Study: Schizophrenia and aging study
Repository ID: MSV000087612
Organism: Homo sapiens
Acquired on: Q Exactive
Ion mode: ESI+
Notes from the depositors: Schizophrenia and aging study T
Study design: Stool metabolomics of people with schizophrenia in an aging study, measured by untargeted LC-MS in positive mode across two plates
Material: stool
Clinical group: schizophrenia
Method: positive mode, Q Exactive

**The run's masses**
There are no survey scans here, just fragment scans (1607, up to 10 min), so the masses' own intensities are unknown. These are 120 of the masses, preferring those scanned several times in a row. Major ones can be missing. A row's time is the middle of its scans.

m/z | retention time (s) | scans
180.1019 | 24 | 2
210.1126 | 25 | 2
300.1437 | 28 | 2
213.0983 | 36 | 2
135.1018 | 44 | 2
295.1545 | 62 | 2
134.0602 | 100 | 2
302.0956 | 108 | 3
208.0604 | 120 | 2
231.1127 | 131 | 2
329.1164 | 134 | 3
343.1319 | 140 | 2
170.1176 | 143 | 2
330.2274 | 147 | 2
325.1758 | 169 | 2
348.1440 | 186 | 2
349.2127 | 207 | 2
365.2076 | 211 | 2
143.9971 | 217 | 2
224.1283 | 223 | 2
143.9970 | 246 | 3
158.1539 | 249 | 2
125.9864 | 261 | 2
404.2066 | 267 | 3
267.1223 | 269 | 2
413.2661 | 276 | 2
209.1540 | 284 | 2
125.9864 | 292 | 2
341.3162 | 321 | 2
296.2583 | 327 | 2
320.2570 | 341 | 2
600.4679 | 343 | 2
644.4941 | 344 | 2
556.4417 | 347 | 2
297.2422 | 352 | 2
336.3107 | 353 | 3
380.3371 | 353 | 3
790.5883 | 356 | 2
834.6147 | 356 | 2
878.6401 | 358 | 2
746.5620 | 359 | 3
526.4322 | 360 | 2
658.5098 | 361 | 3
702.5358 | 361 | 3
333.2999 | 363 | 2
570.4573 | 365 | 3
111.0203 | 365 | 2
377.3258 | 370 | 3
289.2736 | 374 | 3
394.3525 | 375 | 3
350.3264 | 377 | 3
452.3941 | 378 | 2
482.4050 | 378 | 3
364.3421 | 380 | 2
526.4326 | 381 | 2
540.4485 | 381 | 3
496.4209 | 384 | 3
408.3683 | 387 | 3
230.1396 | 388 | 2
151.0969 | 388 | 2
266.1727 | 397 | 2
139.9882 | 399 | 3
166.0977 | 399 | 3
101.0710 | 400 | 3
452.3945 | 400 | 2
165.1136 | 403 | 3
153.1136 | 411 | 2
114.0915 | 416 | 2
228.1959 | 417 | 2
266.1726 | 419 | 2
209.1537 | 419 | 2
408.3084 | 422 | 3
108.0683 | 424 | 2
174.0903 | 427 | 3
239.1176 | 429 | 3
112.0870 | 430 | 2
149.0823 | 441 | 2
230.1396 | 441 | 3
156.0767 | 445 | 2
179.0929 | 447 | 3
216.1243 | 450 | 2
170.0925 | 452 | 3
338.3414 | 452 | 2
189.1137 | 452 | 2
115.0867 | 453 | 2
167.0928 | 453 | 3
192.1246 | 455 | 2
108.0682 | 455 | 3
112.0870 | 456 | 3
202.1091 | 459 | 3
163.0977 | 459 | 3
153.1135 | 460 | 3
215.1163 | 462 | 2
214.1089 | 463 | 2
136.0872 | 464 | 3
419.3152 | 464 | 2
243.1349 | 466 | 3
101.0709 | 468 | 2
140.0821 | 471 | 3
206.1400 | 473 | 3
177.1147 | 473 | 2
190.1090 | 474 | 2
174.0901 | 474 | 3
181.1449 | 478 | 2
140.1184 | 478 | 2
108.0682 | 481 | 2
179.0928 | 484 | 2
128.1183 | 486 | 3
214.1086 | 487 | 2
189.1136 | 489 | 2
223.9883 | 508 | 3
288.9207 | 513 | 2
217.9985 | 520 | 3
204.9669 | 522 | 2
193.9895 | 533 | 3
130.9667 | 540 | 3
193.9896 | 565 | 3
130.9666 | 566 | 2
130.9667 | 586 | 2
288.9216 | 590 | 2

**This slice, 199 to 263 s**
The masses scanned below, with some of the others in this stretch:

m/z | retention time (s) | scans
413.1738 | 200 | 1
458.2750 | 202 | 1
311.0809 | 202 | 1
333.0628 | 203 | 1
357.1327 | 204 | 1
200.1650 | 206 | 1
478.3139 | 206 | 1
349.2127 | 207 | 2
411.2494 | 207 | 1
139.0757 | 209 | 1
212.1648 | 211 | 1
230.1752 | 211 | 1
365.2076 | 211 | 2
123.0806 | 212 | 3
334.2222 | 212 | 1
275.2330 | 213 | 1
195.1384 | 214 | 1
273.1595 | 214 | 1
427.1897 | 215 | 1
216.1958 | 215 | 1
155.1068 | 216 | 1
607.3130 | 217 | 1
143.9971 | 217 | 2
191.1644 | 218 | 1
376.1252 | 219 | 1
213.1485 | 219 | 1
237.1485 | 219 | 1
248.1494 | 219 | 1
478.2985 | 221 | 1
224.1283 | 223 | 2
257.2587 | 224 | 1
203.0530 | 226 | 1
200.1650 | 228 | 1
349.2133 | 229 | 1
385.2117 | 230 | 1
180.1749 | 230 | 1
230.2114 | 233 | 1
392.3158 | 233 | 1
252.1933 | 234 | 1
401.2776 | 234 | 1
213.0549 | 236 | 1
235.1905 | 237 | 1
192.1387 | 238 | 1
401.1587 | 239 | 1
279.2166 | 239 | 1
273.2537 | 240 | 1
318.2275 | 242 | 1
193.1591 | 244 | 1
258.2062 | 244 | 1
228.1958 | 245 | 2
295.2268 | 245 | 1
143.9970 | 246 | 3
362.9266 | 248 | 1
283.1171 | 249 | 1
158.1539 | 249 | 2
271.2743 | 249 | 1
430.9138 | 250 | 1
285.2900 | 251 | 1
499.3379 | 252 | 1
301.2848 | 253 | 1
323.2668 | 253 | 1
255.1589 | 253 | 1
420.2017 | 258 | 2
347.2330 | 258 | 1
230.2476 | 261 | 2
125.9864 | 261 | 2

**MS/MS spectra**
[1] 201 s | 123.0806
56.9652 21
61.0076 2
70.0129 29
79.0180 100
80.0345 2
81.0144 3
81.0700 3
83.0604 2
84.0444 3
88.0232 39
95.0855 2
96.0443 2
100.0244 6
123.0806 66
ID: Likely formula C8H10O ([M+H]+, ion C8H11O+).
Peak formulas, by exact mass:
  123.0806: C8H11O+ precursor
  79.0180: C5H3O+ loss of C3H8

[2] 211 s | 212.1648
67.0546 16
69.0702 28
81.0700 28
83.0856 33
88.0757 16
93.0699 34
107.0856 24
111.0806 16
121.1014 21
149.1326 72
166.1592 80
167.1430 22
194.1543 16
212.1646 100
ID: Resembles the [M+H-H2O]+ spectrum of Dodecanedioic acid (O=C(O)CCCCCCCCCCC(=O)O, m/z 213.1485); the precursor differs by +HN -O. Ion formula C12H22NO2+. The link is tentative.
Peak formulas, by exact mass:
  212.1646: C12H22NO2+ precursor
  167.1430: C11H19O+ loss of CH3NO
  166.1592: C11H20N+ loss of CH2O2
  149.1326: C11H17+ loss of CH5NO2
  121.1014: C9H13+ loss of C3H9NO2
  111.0806: C7H11O+
  107.0856: C8H11+
  93.0699: C7H9+
  88.0757: C4H10NO+
  83.0856: C6H11+
  81.0700: C6H9+
  69.0702: C5H9+
  67.0546: C5H7+

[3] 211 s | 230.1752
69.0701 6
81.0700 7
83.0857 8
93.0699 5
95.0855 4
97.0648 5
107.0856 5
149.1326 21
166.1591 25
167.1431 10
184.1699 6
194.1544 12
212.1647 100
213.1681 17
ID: Likely formula C12H23NO3 ([M+H]+, ion C12H24NO3+). Class: Fatty Acyls.
Chance of each structure for C12H23NO3 [M+H]+:
  12-amino-12-oxododecanoic acid, NC(=O)CCCCCCCCCCC(=O)O (in silico) 0.21
  something else 0.79
Peak formulas, by exact mass:
  212.1647: C12H22NO2+ loss of H2O
  194.1544: C12H20NO+ loss of 2 H2O
  184.1699: C11H22NO+ loss of CH2O2
  167.1431: C11H19O+ loss of CH5NO2
  166.1591: C11H20N+ loss of CH2O2 + H2O
  149.1326: C11H17+
  107.0856: C8H11+
  97.0648: C6H9O+
  95.0855: C7H11+
  93.0699: C7H9+
  83.0857: C6H11+
  81.0700: C6H9+
  69.0701: C5H9+

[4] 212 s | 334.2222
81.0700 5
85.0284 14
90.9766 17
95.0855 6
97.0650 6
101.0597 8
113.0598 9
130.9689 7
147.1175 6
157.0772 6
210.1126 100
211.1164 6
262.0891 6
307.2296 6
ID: Tentative composition C16H32NO6+. Another ion of the same compound would help confirm this. Some main peaks are unassigned, so the spectrum may be mixed.

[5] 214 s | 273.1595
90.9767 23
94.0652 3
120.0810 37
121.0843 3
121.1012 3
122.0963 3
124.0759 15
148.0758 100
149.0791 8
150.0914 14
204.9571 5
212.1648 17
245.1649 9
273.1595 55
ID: Tentative composition C16H21N2O2+. Another ion of the same compound would help confirm this.
Peak formulas, by exact mass:
  273.1595: C16H21N2O2+ precursor
  245.1649: C15H21N2O+ loss of CO
  150.0914: C9H12NO+
  148.0758: C9H10NO+
  124.0759: C7H10NO+
  120.0810: C8H10N+

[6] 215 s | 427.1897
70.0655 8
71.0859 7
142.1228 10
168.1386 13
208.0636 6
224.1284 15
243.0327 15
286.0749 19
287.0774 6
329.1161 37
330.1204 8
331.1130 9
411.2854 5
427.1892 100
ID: Candidate ion formulas, none certain: C23H28ClN4O2+, score 0.59; C20H31N2O6S+, score 0.09. Top candidate: [M+H]+ of C23H27ClN4O2. Assuming C23H28ClN4O2+: assigned ions: 329.1161 C17H18ClN4O+, 286.0749 C15H13ClN3O+, 243.0327 C13H8ClN2O+, 208.0636 C10H11ClN3+, 168.1386 C10H18NO+, 142.1228 C8H16NO+, 71.0859 C5H11+, 70.0655 C4H8N+.

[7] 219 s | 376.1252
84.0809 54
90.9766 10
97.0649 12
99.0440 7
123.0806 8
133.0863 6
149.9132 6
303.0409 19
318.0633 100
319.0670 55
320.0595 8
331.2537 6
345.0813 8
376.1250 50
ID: Fragments with one fitting formula: 133.0863 C6H13O3+, 123.0806 C8H11O+, 99.0440 C5H7O2+, 97.0649 C6H9O+, 84.0809 C5H10N+. Often a marker: 84.0809 (lysine or pipecolate immonium); isomers are possible.

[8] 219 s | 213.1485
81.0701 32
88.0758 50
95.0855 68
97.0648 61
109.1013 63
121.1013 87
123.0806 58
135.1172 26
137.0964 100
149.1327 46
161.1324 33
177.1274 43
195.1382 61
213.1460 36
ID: Likely formula C12H20O3 ([M+H]+, ion C12H21O3+).
Peak formulas, by exact mass:
  195.1382: C12H19O2+ loss of H2O
  177.1274: C12H17O+ loss of 2 H2O
  149.1327: C11H17+ loss of CH2O2 + H2O
  137.0964: C9H13O+ loss of C3H8O2
  135.1172: C10H15+ loss of C2H6O3
  123.0806: C8H11O+ loss of C4H10O2
  121.1013: C9H13+ loss of C3H8O3
  109.1013: C8H13+
  97.0648: C6H9O+
  95.0855: C7H11+
  81.0701: C6H9+

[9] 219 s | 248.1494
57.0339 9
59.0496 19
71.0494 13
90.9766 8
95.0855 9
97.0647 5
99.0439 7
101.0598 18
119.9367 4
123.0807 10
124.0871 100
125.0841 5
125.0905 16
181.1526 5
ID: Tentative composition C11H22NO5+. This spectrum alone may not be enough to confirm it.

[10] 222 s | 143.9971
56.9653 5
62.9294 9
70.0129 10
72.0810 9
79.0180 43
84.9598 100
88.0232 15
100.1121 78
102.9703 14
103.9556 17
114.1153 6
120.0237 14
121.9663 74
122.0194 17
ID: Fragments with one fitting formula: 79.0180 C5H3O+.

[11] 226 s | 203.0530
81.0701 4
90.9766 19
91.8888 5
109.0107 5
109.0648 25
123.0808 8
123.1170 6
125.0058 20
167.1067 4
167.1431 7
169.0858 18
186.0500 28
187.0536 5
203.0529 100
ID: Ion formula C12H11OS+; adduct and structure open. This scan alone may not settle the call.

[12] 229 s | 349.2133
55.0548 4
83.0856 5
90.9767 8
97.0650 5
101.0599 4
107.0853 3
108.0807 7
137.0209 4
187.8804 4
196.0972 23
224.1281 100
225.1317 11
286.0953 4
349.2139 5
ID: Fragments with one fitting formula: 108.0807 C7H10N+, 97.0650 C6H9O+, 83.0856 C6H11+.

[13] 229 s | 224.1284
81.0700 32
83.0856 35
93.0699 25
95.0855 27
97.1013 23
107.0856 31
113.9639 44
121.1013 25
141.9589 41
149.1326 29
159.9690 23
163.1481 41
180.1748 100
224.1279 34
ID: Tentative composition C12H18NO3+. This spectrum alone may not be enough to confirm it. Some main peaks are unassigned, so the spectrum may be mixed.

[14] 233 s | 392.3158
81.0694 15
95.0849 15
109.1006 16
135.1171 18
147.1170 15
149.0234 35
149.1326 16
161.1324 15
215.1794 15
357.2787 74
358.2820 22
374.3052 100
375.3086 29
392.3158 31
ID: [M+H]+ of C24H41NO3; a weak lead is CC(CCC(=O)O)C1CCC2C3C(O)CC4CC(N)CCC4(C)C3CCC12C or something close to it. Class: Steroids and steroid derivatives.
Chance of each structure for C24H41NO3 [M+H]+:
  CC(CCC(=O)O)C1CCC2C3C(O)CC4CC(N)CCC4(C)C3CCC12C 0.12
  CC(CCC(=O)O)C1CCC2C3CCC4CC(N)CCC4(C)C3CC(O)C12C 0.08
  something else 0.80
Peak formulas, by exact mass:
  392.3158: C24H42NO3+ precursor
  374.3052: C24H40NO2+ loss of H2O
  357.2787: C24H37O2+ loss of H2O + NH3
  215.1794: C16H23+
  161.1324: C12H17+
  149.1326: C11H17+
  149.0234: C8H5O3+
  147.1170: C11H15+
  135.1171: C10H15+
  109.1006: C8H13+
  95.0849: C7H11+
  81.0694: C6H9+

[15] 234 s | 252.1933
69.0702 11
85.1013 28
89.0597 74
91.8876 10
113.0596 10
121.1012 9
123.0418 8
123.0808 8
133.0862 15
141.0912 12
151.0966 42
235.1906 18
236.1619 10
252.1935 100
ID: Likely formula C13H27NO2 ([M+Na]+, ion C13H27NNaO2+). Class: Fatty Acyls. Another ion of the same compound would help confirm this.
Peak formulas, by exact mass:
  252.1935: C13H27NNaO2+ precursor
  236.1619: C12H23NNaO2+ loss of CH4
  141.0912: C8H13O2+
  123.0808: C8H11O+
  123.0418: C5H8NaO2+
  121.1012: C9H13+
  113.0596: C6H9O2+
  85.1013: C6H13+
  69.0702: C5H9+

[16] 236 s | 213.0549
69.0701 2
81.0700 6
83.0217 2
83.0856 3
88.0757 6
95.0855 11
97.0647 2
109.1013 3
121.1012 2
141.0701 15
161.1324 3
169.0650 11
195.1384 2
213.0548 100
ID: [M+H]+ of C13H8O3; probably urolithin B, O=c1oc2cc(O)ccc2c2ccccc12 or a near isomer.

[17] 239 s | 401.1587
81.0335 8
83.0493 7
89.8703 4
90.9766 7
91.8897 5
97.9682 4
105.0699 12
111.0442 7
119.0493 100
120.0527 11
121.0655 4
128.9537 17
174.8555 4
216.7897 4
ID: Fragments with one fitting formula: 111.0442 C6H7O2+, 105.0699 C8H9+, 83.0493 C5H7O+, 81.0335 C5H5O+.

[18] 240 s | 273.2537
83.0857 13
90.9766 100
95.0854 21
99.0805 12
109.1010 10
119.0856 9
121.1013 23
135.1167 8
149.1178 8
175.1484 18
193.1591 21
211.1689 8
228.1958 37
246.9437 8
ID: Mass differences fit C2H7N to 228.1958. Fragments with one fitting formula: 109.1010 C8H13+, 99.0805 C6H11O+, 95.0854 C7H11+, 83.0857 C6H11+.

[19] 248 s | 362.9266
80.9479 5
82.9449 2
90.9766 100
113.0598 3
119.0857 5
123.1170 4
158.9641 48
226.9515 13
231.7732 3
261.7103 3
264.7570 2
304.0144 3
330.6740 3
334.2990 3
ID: Likely salt cluster ion.

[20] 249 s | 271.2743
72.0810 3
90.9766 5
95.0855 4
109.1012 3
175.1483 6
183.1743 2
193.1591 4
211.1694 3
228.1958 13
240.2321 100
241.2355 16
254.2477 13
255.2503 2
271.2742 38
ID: [M+H]+ of C16H34N2O; a weak lead is N-[3-(methylamino)propyl]dodecanamide, CCCCCCCCCCCC(=O)NCCCNC or something close to it.
Peak formulas, by exact mass:
  271.2742: C16H35N2O+ precursor
  254.2477: C16H32NO+ loss of NH3
  240.2321: C15H30NO+ loss of CH5N

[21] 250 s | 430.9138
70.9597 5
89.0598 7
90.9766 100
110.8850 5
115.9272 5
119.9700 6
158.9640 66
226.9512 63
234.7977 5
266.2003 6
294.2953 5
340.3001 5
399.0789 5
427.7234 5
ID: Likely salt cluster ion.

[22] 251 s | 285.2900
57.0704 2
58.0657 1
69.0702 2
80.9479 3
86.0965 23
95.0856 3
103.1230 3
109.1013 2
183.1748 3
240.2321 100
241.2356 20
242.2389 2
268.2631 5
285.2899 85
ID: [M+H]+ of C17H36N2O; probably N-[3-(Dimethylamino)propyl]dodecanamide, CCCCCCCCCCCC(=O)NCCCN(C)C or a near isomer. Class: Fatty Acyls.
Peak formulas, by exact mass:
  285.2899: C17H37N2O+ precursor
  268.2631: C17H34NO+ loss of NH3
  240.2321: C15H30NO+ loss of C2H7N
  86.0965: C5H12N+

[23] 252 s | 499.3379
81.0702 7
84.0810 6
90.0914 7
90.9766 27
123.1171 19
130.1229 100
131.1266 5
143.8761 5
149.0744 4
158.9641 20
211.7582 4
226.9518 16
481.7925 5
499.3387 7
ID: Fragments with one fitting formula: 130.1229 C7H16NO+, 123.1171 C9H15+, 90.0914 C4H12NO+, 84.0810 C5H10N+, 81.0702 C6H9+. Candidate ion formulas, none certain: C26H47N2O7+, score 0.21.

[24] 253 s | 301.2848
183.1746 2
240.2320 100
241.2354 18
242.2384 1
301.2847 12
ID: [M+H]+ of C17H36N2O2; probably lauramidopropyl dimethylamine oxide, CCCCCCCCCCCC(=O)NCCC[N+](C)(C)[O-] or a near isomer. Class: Fatty Acyls.
Peak formulas, by exact mass:
  301.2847: C17H37N2O2+ precursor
  240.2320: C15H30NO+ loss of C2H7NO

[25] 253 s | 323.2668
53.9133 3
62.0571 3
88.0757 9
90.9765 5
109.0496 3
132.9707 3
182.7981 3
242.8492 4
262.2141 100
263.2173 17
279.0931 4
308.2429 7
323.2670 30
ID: Appears at about the same time as scan 24, and together they fit one molecule, C17H36N2O2, as [M+H]+ there and [M+Na]+ here. [M+Na]+ of C17H36N2O2; probably lauramidopropyl dimethylamine oxide, CCCCCCCCCCCC(=O)NCCC[N+](C)(C)[O-] or a near isomer. Another ion of the same compound would help confirm this.
Peak formulas, by exact mass:
  323.2670: C17H36N2NaO2+ precursor
  262.2141: C15H29NNaO+ loss of C2H7NO
  88.0757: C4H10NO+

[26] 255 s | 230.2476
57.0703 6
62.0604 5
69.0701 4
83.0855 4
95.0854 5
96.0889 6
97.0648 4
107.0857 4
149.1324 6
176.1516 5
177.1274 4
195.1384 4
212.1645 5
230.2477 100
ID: Likely formula C14H31NO ([M+H]+, ion C14H32NO+).

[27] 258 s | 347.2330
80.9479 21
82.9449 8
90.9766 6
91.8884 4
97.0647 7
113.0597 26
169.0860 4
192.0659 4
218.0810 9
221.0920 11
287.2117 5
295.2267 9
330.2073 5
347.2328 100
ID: Tentative composition C20H31N2O3+.
Peak formulas, by exact mass:
  347.2328: C20H31N2O3+ precursor
  330.2073: C20H28NO3+ loss of NH3
  287.2117: C18H27N2O+ loss of C2H4O2
  221.0920: C11H13N2O3+
  218.0810: C12H12NO3+
  192.0659: C10H10NO3+
  169.0860: C9H13O3+
  113.0597: C6H9O2+
  97.0647: C6H9O+

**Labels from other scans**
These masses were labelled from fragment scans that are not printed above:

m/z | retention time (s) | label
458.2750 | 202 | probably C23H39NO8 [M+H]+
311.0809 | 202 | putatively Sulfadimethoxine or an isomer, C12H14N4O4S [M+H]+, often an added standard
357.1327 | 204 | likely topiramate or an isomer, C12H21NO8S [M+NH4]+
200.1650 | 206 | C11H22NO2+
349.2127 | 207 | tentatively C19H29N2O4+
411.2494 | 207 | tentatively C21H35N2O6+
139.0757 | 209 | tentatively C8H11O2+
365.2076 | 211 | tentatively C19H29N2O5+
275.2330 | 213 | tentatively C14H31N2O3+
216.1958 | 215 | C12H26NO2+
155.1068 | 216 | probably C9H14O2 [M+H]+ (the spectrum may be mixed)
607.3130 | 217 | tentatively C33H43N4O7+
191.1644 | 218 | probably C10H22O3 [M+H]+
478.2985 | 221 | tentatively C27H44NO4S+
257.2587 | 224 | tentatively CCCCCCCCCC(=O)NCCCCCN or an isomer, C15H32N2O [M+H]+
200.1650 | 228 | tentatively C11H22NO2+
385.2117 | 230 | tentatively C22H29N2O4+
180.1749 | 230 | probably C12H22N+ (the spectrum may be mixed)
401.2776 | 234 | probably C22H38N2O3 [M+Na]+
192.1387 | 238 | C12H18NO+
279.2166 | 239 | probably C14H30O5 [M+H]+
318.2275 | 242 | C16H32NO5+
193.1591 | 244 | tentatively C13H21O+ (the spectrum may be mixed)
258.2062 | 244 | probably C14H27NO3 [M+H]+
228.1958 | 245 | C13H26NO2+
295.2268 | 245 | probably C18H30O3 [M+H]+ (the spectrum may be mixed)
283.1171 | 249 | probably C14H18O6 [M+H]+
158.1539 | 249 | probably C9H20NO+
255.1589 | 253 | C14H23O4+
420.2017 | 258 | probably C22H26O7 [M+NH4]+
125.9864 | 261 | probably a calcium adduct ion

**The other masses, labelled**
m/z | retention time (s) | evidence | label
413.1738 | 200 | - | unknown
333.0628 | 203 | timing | probably [M+Na]+ of the molecule that gives 311.0809 (putatively Sulfadimethoxine or an isomer), often an added standard
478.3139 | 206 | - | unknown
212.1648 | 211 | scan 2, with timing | probably [M+H-H2O]+ of the molecule that gives 230.1752 (C12H23NO3)
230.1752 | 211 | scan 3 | probably C12H23NO3 [M+H]+
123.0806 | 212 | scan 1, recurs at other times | probably C8H10O [M+H]+ (perhaps background, or a peak's tail)
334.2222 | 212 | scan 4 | tentatively C16H32NO6+ (the spectrum may be mixed)
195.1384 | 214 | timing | probably [M+H-H2O]+ of the molecule that gives 213.1485 (C12H20O3)
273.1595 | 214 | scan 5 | tentatively C16H21N2O2+
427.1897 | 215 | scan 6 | unknown
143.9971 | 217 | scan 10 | unknown
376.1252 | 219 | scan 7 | unknown
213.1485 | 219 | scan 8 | probably C12H20O3 [M+H]+
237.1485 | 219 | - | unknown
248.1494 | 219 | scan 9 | tentatively C11H22NO5+
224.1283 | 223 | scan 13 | tentatively C12H18NO3+ (the spectrum may be mixed)
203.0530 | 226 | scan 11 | probably C12H11OS+
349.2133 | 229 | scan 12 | unknown
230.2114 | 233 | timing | probably [M+H]+ of the molecule that gives 252.1933 (C13H27NO2)
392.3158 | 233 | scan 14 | tentatively CC(CCC(=O)O)C1CCC2C3C(O)CC4CC(N)CCC4(C)C3CCC12C or an isomer, C24H41NO3 [M+H]+
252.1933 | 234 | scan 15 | probably C13H27NO2 [M+Na]+
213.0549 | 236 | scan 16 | likely urolithin B or an isomer, C13H8O3 [M+H]+
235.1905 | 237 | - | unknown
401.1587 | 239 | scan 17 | unknown
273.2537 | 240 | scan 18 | unknown
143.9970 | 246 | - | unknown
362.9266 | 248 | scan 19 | probably a salt cluster ion
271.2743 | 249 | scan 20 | tentatively N-[3-(methylamino)propyl]dodecanamide or an isomer, C16H34N2O [M+H]+, usually a lab contaminant
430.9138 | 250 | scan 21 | probably a salt cluster ion
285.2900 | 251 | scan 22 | likely N-[3-(Dimethylamino)propyl]dodecanamide or an isomer, C17H36N2O [M+H]+, usually a lab contaminant
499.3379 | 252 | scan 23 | unknown
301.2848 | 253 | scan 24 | likely lauramidopropyl dimethylamine oxide or an isomer, C17H36N2O2 [M+H]+, usually a lab contaminant
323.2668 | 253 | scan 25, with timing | probably [M+Na]+ of the molecule that gives 301.2848 (likely lauramidopropyl dimethylamine oxide or an isomer), usually a lab contaminant
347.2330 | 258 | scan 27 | tentatively C20H31N2O3+
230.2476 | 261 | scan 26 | probably C14H31NO [M+H]+

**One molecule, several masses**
- At 202 s, 2 masses probably come from one molecule, putatively Sulfadimethoxine or an isomer (C12H14N4O4S), often an added standard: 311.0809 [M+H]+ and 333.0628 [M+Na]+.
- At 211 s, 2 masses probably come from one molecule, C12H23NO3: 230.1752 [M+H]+ and 212.1648 [M+H-H2O]+.
- At 219 s, 2 masses probably come from one molecule, C12H20O3: 213.1485 [M+H]+ and 195.1384 [M+H-H2O]+.
- At 234 s, 2 masses probably come from one molecule, C13H27NO2: 252.1933 [M+Na]+ and 230.2114 [M+H]+.
- At 253 s, 2 masses probably come from one molecule, likely lauramidopropyl dimethylamine oxide or an isomer (C17H36N2O2), usually a lab contaminant: 301.2848 [M+H]+ and 323.2668 [M+Na]+.